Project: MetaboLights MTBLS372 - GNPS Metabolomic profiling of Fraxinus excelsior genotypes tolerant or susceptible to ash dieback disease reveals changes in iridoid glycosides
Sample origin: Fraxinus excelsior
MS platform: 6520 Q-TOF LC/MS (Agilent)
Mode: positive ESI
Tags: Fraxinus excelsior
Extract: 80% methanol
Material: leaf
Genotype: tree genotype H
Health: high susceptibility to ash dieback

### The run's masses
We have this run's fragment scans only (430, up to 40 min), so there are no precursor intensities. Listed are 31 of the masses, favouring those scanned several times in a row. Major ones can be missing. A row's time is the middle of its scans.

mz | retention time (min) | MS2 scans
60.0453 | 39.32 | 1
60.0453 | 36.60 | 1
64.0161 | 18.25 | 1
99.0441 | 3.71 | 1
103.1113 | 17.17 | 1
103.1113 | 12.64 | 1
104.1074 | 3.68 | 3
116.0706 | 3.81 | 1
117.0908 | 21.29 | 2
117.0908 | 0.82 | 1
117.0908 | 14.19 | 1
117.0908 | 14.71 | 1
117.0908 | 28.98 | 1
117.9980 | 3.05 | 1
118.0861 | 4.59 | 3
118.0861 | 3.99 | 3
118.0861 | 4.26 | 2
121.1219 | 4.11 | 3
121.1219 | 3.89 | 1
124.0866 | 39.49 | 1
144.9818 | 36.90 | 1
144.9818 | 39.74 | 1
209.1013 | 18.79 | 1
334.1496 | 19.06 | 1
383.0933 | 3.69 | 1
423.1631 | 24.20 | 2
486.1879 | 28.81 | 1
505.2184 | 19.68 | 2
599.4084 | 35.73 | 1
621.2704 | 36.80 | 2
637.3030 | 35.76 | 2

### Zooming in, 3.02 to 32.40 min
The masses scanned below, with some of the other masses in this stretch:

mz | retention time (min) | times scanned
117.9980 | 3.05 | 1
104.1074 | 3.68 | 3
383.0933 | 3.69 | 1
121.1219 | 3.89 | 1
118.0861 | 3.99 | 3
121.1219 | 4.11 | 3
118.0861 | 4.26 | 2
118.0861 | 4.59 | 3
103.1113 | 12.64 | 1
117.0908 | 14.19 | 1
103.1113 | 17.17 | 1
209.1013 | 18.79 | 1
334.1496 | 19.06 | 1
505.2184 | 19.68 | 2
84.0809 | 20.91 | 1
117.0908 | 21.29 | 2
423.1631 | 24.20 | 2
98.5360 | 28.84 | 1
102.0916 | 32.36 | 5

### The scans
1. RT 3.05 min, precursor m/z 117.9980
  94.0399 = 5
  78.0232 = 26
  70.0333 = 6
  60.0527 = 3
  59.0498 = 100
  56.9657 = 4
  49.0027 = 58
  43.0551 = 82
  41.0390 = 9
No formula scored well. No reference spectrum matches.

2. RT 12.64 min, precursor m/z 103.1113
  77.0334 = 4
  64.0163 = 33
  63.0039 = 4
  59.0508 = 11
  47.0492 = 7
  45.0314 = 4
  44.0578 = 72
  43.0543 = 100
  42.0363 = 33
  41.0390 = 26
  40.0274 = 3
Likely formula C6H14O ([M+H]+, ion C6H15O+). Some main peaks are unassigned, so the spectrum may be mixed.

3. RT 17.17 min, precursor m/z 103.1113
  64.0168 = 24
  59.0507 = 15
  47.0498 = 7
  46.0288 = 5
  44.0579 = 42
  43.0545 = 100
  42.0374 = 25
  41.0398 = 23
Fragments with one fitting formula: 47.0498 C2H7O+, 43.0545 C3H7+. No formula scored well. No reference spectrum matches.

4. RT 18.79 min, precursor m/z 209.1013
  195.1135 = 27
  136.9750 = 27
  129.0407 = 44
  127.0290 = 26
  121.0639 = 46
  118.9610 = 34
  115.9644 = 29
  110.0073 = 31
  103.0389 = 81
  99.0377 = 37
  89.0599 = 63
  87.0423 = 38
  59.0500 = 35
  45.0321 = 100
Ion formula probably C8H17O6+. Some main peaks are unassigned, so the spectrum may be mixed.

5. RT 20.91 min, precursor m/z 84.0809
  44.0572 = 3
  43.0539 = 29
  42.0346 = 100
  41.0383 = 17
Likely formula C5H9N ([M+H]+, ion C5H10N+). Estimated probability 0.88. Class: Organonitrogen compounds.
Structure candidates for C5H9N [M+H]+, most likely first: Isovaleronitrile, CC(C)CC#N 0.16 | something else 0.84
Annotated peaks: 41.0383: C3H5+ | 42.0346: C2H4N+ | 43.0539: C3H7+

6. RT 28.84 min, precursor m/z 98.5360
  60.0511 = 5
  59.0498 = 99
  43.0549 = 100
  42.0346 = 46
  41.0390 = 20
No formula scored well. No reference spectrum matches.

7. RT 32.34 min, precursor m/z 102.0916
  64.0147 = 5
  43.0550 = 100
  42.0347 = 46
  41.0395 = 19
Ion formula probably C5H12NO+. Estimated probability 0.87.
Annotated peaks: 41.0395: C3H5+ | 42.0347: C2H4N+ | 43.0550: C3H7+

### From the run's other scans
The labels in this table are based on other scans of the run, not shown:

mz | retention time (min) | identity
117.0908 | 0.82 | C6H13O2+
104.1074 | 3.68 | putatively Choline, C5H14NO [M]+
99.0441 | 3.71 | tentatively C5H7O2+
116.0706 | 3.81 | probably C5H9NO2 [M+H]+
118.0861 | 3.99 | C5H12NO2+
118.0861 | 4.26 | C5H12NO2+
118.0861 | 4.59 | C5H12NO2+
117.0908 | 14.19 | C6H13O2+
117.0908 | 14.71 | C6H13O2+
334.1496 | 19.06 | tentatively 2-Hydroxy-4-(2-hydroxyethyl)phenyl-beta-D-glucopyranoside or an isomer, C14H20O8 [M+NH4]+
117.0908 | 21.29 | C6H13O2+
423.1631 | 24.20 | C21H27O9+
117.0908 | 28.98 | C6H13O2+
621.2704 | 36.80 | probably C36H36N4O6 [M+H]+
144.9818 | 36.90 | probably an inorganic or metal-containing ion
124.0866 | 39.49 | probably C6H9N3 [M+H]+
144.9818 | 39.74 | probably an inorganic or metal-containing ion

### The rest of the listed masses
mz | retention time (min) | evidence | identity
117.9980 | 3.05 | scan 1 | unassigned
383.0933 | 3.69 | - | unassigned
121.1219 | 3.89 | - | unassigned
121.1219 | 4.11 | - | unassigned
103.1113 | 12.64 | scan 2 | probably C6H14O [M+H]+ (the spectrum may be mixed)
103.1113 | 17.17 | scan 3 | unassigned
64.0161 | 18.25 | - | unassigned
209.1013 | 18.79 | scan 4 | tentatively C8H17O6+ (the spectrum may be mixed)
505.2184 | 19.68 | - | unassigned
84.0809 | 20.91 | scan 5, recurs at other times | probably C5H9N [M+H]+ (perhaps background, or a peak's tail)
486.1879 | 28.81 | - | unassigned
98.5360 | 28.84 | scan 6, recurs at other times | unassigned (perhaps background, or a peak's tail)
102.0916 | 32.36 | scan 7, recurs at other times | tentatively C5H12NO+ (perhaps background, or a peak's tail)
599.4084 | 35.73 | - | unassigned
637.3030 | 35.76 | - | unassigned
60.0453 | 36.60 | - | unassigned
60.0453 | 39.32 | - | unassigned